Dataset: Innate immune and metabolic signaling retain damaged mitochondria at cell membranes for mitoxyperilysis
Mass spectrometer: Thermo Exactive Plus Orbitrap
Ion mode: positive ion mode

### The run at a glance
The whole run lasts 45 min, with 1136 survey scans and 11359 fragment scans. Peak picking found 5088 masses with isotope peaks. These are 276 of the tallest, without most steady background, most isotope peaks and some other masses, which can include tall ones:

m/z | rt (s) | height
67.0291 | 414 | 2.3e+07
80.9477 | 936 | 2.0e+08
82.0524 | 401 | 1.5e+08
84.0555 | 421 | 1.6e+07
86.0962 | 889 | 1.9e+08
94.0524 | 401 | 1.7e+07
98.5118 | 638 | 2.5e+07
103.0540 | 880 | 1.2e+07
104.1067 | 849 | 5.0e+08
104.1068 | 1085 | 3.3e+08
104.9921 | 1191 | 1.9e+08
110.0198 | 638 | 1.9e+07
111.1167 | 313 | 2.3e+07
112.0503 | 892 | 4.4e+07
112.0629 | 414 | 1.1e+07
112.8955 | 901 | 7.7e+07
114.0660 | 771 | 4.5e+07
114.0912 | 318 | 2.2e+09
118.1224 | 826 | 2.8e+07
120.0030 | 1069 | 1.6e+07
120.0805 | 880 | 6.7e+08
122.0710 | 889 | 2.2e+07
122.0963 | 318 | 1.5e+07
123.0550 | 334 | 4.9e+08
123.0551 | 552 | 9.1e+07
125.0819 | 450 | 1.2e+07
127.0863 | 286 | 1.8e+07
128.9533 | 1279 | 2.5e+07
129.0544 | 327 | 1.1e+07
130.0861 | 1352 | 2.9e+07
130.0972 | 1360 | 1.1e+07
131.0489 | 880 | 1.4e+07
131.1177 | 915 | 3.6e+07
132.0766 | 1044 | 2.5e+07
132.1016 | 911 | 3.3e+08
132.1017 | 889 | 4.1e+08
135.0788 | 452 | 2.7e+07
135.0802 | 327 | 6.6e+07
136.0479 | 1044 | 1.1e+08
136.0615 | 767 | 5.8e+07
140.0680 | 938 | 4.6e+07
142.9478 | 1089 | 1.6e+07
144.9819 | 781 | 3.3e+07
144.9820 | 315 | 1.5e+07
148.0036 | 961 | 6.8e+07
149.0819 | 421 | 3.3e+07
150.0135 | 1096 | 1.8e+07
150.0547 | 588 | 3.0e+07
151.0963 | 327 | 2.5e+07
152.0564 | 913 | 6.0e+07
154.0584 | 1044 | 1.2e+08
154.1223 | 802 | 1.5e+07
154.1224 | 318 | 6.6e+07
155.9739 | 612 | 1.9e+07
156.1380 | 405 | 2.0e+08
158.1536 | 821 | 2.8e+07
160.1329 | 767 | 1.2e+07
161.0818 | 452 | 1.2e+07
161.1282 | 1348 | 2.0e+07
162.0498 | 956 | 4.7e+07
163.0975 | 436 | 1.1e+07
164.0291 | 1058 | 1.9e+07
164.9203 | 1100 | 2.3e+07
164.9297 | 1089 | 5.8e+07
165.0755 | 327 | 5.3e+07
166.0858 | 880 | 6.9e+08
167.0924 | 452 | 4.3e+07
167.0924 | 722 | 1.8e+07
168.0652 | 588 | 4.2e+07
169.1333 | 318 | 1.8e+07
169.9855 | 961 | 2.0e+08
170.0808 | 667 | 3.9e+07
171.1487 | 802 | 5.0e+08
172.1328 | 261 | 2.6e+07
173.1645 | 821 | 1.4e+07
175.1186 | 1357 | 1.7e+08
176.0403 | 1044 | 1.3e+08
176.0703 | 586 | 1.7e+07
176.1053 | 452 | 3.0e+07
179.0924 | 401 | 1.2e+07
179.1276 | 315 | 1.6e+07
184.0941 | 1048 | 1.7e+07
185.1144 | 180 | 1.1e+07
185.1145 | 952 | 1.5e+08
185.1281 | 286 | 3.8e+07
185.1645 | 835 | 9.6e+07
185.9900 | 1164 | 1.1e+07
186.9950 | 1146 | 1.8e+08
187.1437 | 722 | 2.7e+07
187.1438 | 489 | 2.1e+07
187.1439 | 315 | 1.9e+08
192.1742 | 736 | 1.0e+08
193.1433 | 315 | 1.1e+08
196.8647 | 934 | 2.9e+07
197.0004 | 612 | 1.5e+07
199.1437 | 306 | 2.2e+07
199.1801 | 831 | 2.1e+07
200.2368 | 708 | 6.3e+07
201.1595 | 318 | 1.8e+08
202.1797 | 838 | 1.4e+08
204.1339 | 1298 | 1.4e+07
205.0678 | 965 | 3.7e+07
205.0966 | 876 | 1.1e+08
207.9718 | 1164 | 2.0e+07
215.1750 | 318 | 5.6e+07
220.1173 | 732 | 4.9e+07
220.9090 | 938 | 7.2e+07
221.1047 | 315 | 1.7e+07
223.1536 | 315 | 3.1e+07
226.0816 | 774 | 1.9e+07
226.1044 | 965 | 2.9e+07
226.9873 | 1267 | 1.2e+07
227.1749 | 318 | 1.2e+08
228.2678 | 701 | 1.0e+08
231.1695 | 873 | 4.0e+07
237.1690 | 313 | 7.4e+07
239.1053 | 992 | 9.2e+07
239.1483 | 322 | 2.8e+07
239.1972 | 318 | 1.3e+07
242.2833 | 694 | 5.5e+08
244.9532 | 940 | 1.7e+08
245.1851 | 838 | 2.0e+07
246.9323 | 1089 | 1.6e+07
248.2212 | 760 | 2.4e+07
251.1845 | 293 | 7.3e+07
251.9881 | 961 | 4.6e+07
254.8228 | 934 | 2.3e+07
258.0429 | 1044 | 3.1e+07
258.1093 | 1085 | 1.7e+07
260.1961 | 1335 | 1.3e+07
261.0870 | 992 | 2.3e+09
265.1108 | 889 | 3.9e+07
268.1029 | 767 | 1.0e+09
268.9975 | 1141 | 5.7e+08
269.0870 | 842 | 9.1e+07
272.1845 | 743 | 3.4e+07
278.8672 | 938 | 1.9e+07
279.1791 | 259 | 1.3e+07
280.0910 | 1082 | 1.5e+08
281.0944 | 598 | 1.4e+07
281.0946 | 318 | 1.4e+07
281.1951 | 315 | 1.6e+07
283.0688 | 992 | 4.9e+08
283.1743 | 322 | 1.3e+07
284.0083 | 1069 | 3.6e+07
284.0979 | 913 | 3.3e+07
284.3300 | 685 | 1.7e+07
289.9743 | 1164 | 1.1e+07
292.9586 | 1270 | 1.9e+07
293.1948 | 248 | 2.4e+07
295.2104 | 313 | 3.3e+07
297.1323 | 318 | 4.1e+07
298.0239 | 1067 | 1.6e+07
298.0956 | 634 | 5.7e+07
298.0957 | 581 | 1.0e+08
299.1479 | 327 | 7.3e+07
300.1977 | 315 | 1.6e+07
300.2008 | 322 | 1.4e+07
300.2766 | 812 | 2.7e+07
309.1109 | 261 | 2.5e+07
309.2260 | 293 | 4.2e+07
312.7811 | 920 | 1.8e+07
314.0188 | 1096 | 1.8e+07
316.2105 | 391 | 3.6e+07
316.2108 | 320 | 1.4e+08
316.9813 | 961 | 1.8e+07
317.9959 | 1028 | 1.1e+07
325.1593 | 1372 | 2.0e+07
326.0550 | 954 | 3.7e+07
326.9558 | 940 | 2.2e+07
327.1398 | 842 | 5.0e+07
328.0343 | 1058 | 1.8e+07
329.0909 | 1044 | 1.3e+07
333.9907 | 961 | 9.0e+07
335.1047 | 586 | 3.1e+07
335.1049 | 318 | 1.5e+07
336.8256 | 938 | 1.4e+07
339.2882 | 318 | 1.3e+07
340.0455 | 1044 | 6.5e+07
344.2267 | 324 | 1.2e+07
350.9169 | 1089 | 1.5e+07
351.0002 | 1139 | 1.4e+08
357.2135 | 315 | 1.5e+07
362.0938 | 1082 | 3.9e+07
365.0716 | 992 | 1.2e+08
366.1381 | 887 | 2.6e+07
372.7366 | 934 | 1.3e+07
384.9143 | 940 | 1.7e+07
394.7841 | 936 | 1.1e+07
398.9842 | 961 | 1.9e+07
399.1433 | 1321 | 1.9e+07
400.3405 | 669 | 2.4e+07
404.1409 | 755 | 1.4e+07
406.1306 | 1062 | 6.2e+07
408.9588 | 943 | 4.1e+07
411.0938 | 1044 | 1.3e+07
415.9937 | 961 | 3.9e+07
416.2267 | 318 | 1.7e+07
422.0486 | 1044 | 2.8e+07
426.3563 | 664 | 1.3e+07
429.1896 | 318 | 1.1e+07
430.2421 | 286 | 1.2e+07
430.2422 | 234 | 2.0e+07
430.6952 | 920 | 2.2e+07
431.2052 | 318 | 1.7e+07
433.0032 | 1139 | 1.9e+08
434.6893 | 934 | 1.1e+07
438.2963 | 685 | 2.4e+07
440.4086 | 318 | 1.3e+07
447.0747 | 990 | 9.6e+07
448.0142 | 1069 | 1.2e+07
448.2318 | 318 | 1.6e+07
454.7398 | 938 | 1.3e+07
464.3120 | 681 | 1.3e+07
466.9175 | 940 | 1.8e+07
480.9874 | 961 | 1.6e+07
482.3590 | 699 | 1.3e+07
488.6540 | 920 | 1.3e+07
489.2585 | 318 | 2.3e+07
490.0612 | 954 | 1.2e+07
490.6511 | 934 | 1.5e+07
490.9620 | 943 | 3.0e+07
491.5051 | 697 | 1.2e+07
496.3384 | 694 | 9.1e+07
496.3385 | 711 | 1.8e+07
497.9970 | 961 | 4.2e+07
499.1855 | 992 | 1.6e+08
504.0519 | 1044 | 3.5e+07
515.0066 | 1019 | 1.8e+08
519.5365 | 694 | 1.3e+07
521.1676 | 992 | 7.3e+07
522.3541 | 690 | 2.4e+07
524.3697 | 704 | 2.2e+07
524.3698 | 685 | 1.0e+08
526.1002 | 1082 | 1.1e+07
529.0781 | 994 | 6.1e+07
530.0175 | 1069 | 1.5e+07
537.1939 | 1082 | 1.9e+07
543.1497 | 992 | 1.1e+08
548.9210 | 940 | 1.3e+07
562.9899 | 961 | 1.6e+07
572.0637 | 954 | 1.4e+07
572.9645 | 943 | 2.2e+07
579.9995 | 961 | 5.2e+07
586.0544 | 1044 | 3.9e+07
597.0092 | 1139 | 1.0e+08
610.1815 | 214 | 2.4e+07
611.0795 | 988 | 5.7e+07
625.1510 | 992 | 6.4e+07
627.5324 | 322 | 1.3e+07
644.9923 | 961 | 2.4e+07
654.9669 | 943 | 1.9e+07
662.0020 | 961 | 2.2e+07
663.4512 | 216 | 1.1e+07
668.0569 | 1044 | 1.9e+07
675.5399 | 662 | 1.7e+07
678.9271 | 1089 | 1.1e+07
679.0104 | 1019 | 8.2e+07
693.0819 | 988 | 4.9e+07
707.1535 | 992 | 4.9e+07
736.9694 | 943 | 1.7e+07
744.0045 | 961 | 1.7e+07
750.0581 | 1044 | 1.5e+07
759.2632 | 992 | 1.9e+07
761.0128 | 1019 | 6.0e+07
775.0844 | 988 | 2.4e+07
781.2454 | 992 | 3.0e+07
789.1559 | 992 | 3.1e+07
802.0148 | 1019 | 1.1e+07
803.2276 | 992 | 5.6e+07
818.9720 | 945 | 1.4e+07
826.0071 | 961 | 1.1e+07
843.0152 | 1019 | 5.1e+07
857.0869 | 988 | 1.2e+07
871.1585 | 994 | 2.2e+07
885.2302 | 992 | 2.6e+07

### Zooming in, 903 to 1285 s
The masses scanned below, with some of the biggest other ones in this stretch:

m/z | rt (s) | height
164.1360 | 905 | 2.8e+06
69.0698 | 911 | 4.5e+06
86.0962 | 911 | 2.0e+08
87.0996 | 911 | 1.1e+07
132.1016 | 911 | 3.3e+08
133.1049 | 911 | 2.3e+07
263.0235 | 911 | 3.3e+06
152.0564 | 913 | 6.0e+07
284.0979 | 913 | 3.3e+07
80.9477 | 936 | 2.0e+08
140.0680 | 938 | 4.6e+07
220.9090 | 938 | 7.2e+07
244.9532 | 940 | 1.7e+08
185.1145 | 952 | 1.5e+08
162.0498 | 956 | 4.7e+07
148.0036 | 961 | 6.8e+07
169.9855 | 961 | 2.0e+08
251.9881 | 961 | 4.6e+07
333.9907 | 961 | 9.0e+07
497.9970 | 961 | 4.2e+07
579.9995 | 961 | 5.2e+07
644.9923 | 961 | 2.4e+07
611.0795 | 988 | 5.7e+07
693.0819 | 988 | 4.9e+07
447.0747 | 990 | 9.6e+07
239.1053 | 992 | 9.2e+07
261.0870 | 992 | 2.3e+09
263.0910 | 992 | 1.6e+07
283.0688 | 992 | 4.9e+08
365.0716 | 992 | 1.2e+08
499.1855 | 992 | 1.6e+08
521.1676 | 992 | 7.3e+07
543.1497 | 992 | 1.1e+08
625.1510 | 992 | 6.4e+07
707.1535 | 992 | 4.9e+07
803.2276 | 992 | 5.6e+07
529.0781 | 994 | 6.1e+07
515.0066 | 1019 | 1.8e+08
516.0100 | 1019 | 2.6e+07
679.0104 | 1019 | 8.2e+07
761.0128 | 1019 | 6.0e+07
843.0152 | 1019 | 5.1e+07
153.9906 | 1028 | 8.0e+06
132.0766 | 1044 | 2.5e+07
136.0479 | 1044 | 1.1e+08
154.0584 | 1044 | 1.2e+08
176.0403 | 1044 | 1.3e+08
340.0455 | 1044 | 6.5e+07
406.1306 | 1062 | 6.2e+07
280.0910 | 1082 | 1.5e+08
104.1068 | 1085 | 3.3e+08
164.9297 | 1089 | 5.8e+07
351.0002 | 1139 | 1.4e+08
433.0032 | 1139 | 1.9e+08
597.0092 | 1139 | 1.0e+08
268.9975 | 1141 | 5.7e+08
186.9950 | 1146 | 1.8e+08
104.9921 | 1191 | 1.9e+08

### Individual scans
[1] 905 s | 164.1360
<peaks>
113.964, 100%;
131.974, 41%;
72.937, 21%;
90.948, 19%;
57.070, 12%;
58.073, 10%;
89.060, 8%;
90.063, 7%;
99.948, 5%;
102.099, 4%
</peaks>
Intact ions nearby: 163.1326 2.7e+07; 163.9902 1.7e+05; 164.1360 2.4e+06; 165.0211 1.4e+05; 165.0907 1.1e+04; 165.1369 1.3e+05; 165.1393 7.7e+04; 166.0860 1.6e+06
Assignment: Unknown.

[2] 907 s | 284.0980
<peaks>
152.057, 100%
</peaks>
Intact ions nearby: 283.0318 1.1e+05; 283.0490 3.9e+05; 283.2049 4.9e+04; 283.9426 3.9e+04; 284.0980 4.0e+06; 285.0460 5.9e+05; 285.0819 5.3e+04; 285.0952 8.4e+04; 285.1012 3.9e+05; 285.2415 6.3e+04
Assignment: [M+H]+ of C10H13N5O5; a weak lead is Guanosine, Nc1nc2c(ncn2C2OC(CO)C(O)C2O)c(=O)[nH]1 or something close to it. Confidence 0.57. Likely class: Purine nucleosides.
Candidates for C10H13N5O5 [M+H]+, with the chance of each: Guanosine, Nc1nc2c(ncn2C2OC(CO)C(O)C2O)c(=O)[nH]1, p=0.21; not listed, p=0.79
Peak formulas, by exact mass: 152.057 C5H6N5O+ (loss of C5H8O4)

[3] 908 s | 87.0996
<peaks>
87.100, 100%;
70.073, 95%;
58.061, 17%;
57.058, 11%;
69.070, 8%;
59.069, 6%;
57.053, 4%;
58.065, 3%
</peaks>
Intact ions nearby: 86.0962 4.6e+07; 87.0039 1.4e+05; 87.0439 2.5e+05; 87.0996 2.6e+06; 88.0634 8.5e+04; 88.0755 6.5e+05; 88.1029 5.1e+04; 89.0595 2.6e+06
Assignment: Ion formula C5H12N+; adduct and structure open. What was isolated is the M+1 isotope of that ion.

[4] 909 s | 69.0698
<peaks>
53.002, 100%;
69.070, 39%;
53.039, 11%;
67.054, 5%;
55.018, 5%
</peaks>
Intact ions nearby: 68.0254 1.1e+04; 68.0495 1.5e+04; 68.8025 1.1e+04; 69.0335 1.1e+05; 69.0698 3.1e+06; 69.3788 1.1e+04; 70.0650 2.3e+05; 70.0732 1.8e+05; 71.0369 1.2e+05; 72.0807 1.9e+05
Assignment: Best ion formula, uncertain: C5H9+. Some main peaks are unassigned, so the spectrum may be mixed.

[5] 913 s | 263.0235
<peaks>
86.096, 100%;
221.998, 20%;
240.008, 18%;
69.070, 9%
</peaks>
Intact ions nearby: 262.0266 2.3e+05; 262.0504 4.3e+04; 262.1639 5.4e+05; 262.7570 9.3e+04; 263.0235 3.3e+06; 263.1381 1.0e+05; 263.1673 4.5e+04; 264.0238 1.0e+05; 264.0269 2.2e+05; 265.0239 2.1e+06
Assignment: By mass alone: 69.070 C5H9+.

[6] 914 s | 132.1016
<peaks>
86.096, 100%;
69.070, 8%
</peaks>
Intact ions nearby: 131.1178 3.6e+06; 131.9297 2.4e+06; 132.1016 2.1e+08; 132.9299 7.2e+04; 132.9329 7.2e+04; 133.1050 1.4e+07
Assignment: [M+H]+ of C6H13NO2; a weak lead is Isoleucine, CCC(C)C(N)C(=O)O or something close to it. Confidence 0.53. Likely class: Carboxylic acids and derivatives.
Peak formulas, by exact mass: 69.070 C5H9+ (loss of CH5NO2); 86.096 C5H12N+ (loss of CH2O2)

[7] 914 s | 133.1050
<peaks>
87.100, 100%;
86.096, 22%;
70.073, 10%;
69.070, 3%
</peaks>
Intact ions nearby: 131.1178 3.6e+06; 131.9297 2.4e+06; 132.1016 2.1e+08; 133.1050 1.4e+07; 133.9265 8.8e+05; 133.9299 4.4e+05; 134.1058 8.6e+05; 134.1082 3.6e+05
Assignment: Ion formula C6H14NO2+; adduct and structure open. What was isolated is the M+1 isotope of that ion.

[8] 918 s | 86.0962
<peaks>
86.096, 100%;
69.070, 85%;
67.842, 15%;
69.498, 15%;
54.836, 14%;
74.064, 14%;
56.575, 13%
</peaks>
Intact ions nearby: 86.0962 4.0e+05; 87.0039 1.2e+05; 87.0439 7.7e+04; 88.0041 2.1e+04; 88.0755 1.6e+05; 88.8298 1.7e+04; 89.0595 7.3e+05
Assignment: Appears at about the same time as scan 6, whose fragments include this mass, so it may be a piece formed before the scan. Going by this scan only: Ion formula C5H12N+; adduct and structure open. A better scan would help confirm this. Confidence 0.98.
Peak formulas, by exact mass: 69.070 C5H9+ (loss of NH3); 86.096 precursor

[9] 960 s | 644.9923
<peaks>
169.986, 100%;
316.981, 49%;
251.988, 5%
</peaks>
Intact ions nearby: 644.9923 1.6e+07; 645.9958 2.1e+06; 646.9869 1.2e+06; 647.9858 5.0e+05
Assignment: Reads as inorganic or metal-containing ion. Confidence 0.80.

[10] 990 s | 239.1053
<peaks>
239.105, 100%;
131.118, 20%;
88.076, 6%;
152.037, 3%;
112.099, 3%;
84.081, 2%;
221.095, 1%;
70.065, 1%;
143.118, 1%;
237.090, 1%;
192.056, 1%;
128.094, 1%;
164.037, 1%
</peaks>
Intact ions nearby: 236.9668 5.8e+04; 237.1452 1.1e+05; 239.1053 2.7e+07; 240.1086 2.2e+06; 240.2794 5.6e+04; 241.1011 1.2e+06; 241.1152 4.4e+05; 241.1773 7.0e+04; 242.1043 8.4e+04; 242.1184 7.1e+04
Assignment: 4-(2-Hydroxyethyl)-1-piperazineethanesulfonic acid, C8H18N2O4S, [M+H]+, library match (level 2). SMILES O=S(=O)([O-])CCN1CC[NH+](CCO)CC1. (Diazinanes).
Peak formulas, by exact mass: 70.065 C4H8N+ (loss of C4H11NO4S); 84.081 C5H10N+ (loss of C3H9NO4S); 88.076 C4H10NO+ (loss of C4H9NO3S); 131.118 C6H15N2O+ (loss of C2H4O3S); 143.118 C7H15N2O+ (loss of CH4O3S); 152.037 C4H10NO3S+ (loss of C4H9NO); 164.037 C5H10NO3S+ (loss of C3H9NO); 221.095 C8H17N2O3S+ (loss of H2O); 239.105 precursor

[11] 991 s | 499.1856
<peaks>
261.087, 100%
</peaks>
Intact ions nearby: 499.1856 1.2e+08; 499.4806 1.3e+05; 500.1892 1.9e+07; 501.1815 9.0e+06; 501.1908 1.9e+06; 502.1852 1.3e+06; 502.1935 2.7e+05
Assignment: Appears at about the same time as scan 10, and the two masses fit one molecule, C8H18N2O4S, as [M+H]+ there and [2M+Na]+ here. Best structure, with high confidence: 4-(2-Hydroxyethyl)-1-piperazineethanesulfonic acid, O=S(=O)(O)CCN1CCN(CCO)CC1 (C8H18N2O4S, [2M+Na]+). Confidence 0.91. Likely class: Diazinanes. This ion alone may not settle the call.

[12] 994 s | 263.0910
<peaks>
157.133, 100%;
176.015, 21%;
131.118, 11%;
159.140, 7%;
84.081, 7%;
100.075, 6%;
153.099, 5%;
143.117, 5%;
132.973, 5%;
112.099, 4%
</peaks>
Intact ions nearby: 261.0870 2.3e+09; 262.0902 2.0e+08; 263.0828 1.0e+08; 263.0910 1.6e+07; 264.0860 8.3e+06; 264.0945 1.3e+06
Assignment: By mass alone: 131.118 C6H15N2O+, 100.075 C5H10NO+, 84.081 C5H10N+. The spectrum may be mixed.

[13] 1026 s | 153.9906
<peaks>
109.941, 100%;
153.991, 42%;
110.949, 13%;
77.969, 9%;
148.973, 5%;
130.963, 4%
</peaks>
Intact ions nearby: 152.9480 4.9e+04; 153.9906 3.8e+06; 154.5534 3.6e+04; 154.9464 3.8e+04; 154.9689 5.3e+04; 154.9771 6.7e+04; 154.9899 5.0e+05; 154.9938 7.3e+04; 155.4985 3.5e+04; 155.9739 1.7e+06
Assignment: Reads as inorganic or metal-containing ion. Confidence 0.65.

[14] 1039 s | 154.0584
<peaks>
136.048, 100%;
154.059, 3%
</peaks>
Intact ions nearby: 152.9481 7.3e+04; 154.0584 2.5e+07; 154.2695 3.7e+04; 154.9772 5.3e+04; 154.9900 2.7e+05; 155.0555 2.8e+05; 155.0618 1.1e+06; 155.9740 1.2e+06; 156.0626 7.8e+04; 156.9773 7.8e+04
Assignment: [M+Na]+ of C4H9N3O2, probably Creatine, CN(CC(=O)O)C(=N)N. Confidence 0.74. Likely class: Carboxylic acids and derivatives.
Candidates for C4H9N3O2 [M+Na]+, with the chance of each: Creatine, CN(CC(=O)O)C(=N)N, p=0.74; not listed, p=0.26
Peak formulas, by exact mass: 136.048 C4H7N3NaO+ (loss of H2O); 154.059 precursor

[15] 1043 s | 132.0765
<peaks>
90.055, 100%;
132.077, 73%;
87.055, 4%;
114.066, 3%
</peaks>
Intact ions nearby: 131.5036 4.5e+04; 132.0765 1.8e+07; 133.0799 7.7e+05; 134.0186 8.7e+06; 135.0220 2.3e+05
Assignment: Comes out with scan 14, and the two masses fit one molecule, C4H9N3O2, as [M+Na]+ there and [M+H]+ here. [M+H]+ of C4H9N3O2, probably Creatine, CN(CC(=O)O)C(=N)N. Confidence 0.86. Likely class: Carboxylic acids and derivatives.
Candidates for C4H9N3O2 [M+H]+, with the chance of each: Creatine, CN(CC(=O)O)C(=N)N, p=0.86; not listed, p=0.14
Peak formulas, by exact mass: 90.055 C3H8NO2+ (loss of CH2N2); 132.077 precursor

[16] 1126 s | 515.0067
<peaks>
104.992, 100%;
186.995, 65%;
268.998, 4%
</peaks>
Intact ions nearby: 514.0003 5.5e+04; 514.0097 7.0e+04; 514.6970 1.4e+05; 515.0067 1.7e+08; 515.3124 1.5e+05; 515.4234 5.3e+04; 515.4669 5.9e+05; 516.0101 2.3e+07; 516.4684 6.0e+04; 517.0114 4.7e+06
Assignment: Candidate ion formulas, none certain: C10H21NaO18PS+ 0.09.

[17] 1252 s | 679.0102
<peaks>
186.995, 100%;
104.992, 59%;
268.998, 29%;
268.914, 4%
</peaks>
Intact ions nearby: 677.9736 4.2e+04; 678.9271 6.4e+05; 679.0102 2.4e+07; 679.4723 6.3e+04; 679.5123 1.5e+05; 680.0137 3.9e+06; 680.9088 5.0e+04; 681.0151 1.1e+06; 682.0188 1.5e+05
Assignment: Reads as salt cluster ion (C16H24O16Na9+). Confidence 0.62.

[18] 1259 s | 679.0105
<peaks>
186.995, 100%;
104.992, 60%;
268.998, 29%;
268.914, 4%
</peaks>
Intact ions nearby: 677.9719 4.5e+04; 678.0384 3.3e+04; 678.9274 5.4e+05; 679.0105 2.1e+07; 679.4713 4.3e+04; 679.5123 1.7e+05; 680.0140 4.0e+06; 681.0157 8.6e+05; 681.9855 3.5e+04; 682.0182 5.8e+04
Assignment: Reads as salt cluster ion (C16H24O16Na9+). Confidence 0.62.

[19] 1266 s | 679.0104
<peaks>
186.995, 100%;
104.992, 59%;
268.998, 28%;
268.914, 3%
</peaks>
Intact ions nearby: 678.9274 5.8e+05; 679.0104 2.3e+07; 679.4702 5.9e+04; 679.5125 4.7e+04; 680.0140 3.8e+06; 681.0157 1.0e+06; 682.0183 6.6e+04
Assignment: Reads as salt cluster ion (C16H24O16Na9+). Confidence 0.62.

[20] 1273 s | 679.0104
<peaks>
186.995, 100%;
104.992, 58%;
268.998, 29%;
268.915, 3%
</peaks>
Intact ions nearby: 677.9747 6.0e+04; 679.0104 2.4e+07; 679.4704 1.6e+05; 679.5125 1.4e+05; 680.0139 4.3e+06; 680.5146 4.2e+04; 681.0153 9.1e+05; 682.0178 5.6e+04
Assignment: Reads as salt cluster ion (C16H24O16Na9+). Confidence 0.62.

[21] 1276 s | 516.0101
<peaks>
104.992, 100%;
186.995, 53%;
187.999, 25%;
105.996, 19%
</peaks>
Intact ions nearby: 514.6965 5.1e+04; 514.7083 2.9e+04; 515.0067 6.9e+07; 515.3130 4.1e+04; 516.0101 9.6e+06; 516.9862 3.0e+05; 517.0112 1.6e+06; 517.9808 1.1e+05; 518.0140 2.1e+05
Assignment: Candidate ion formulas, none certain: C15H20NO13P2S+ 0.09.

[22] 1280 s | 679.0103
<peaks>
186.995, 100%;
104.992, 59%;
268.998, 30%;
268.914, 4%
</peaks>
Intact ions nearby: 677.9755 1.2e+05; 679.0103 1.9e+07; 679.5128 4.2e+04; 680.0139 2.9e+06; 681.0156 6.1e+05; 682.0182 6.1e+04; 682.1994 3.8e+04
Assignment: Reads as salt cluster ion (C16H24O16Na9+). Confidence 0.62.

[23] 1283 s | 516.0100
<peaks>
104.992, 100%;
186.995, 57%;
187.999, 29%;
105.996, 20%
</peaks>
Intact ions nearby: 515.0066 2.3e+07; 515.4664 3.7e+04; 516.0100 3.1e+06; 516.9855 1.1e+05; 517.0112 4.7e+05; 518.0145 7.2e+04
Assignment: Candidate ion formulas, none certain: C15H20NO13P2S+ 0.09.

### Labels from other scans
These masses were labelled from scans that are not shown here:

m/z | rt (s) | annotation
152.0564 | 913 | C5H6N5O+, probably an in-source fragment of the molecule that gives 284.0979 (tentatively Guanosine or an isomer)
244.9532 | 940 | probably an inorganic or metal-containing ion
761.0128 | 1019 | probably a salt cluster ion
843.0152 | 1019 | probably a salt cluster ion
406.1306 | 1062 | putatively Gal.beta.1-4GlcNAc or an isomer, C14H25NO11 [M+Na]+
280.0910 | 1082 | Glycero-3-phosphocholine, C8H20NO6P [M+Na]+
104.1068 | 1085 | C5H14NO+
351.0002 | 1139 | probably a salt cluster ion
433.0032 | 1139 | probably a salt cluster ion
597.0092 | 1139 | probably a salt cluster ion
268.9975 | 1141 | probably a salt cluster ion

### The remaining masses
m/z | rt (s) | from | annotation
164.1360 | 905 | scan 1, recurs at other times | unlabelled (perhaps background, or a peak's tail)
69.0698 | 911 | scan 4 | tentatively C5H9+ (the spectrum may be mixed)
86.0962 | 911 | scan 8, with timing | C5H12N+, probably an in-source fragment of the molecule that gives 132.1016 (tentatively Isoleucine or an isomer)
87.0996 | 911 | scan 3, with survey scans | probably an isotope peak of 86.0962
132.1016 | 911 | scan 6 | tentatively Isoleucine or an isomer, C6H13NO2 [M+H]+
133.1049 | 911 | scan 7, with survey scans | probably an isotope peak of 132.1016
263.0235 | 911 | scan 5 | unlabelled
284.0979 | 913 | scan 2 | tentatively Guanosine or an isomer, C10H13N5O5 [M+H]+
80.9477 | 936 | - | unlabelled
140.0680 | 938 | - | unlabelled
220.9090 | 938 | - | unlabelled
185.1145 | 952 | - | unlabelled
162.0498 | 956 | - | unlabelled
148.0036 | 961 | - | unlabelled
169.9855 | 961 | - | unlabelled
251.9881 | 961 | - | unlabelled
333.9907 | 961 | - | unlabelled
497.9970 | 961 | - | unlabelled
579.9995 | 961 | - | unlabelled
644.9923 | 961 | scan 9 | probably an inorganic or metal-containing ion
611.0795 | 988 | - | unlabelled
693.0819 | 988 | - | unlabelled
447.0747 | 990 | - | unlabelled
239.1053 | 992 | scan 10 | putatively 4-(2-Hydroxyethyl)-1-piperazineethanesulfonic acid, C8H18N2O4S [M+H]+, usually a lab contaminant
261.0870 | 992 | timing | probably [M+Na]+ of the molecule that gives 239.1053 (C8H18N2O4S), usually a lab contaminant
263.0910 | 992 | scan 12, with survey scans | probably an isotope peak of 261.0870
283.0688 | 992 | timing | probably [M+2Na-H]+ of the molecule that gives 239.1053 (C8H18N2O4S), usually a lab contaminant
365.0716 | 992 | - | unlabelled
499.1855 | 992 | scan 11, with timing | probably [2M+Na]+ of the molecule that gives 239.1053 (C8H18N2O4S), usually a lab contaminant
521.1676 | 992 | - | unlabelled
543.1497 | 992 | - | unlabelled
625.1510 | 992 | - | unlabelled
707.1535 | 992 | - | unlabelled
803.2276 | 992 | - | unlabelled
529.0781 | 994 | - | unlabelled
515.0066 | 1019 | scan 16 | unlabelled
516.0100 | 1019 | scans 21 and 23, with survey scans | probably an isotope peak of 515.0066
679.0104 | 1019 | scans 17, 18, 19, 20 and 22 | probably a salt cluster ion
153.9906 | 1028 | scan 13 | probably an inorganic or metal-containing ion
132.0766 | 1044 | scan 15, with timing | probably [M+H]+ of the molecule that gives 154.0584 (likely Creatine)
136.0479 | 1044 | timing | probably an in-source fragment of the molecule that gives 154.0584 (likely Creatine)
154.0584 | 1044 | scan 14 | likely Creatine, C4H9N3O2 [M+Na]+
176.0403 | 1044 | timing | probably [M+2Na-H]+ of the molecule that gives 154.0584 (likely Creatine)
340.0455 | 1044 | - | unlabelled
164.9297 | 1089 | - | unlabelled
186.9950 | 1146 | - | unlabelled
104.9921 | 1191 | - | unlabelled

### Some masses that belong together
- At 911 s, 2 masses probably come from one molecule, tentatively Isoleucine or an isomer (C6H13NO2): 132.1016 [M+H]+ and 86.0962 fragment.
- At 913 s, 2 masses probably come from one molecule, tentatively Guanosine or an isomer (C10H13N5O5): 284.0979 [M+H]+ and 152.0564 fragment.
- At 992 s, 4 masses probably come from one molecule, putatively 4-(2-Hydroxyethyl)-1-piperazineethanesulfonic acid (C8H18N2O4S), usually a lab contaminant: 239.1053 [M+H]+, 261.0870 [M+Na]+, 283.0688 [M+2Na-H]+ and 499.1855 [2M+Na]+.
- At 1044 s, 4 masses probably come from one molecule, likely Creatine (C4H9N3O2): 154.0584 [M+Na]+, 132.0766 [M+H]+, 176.0403 [M+2Na-H]+ and 136.0479 fragment.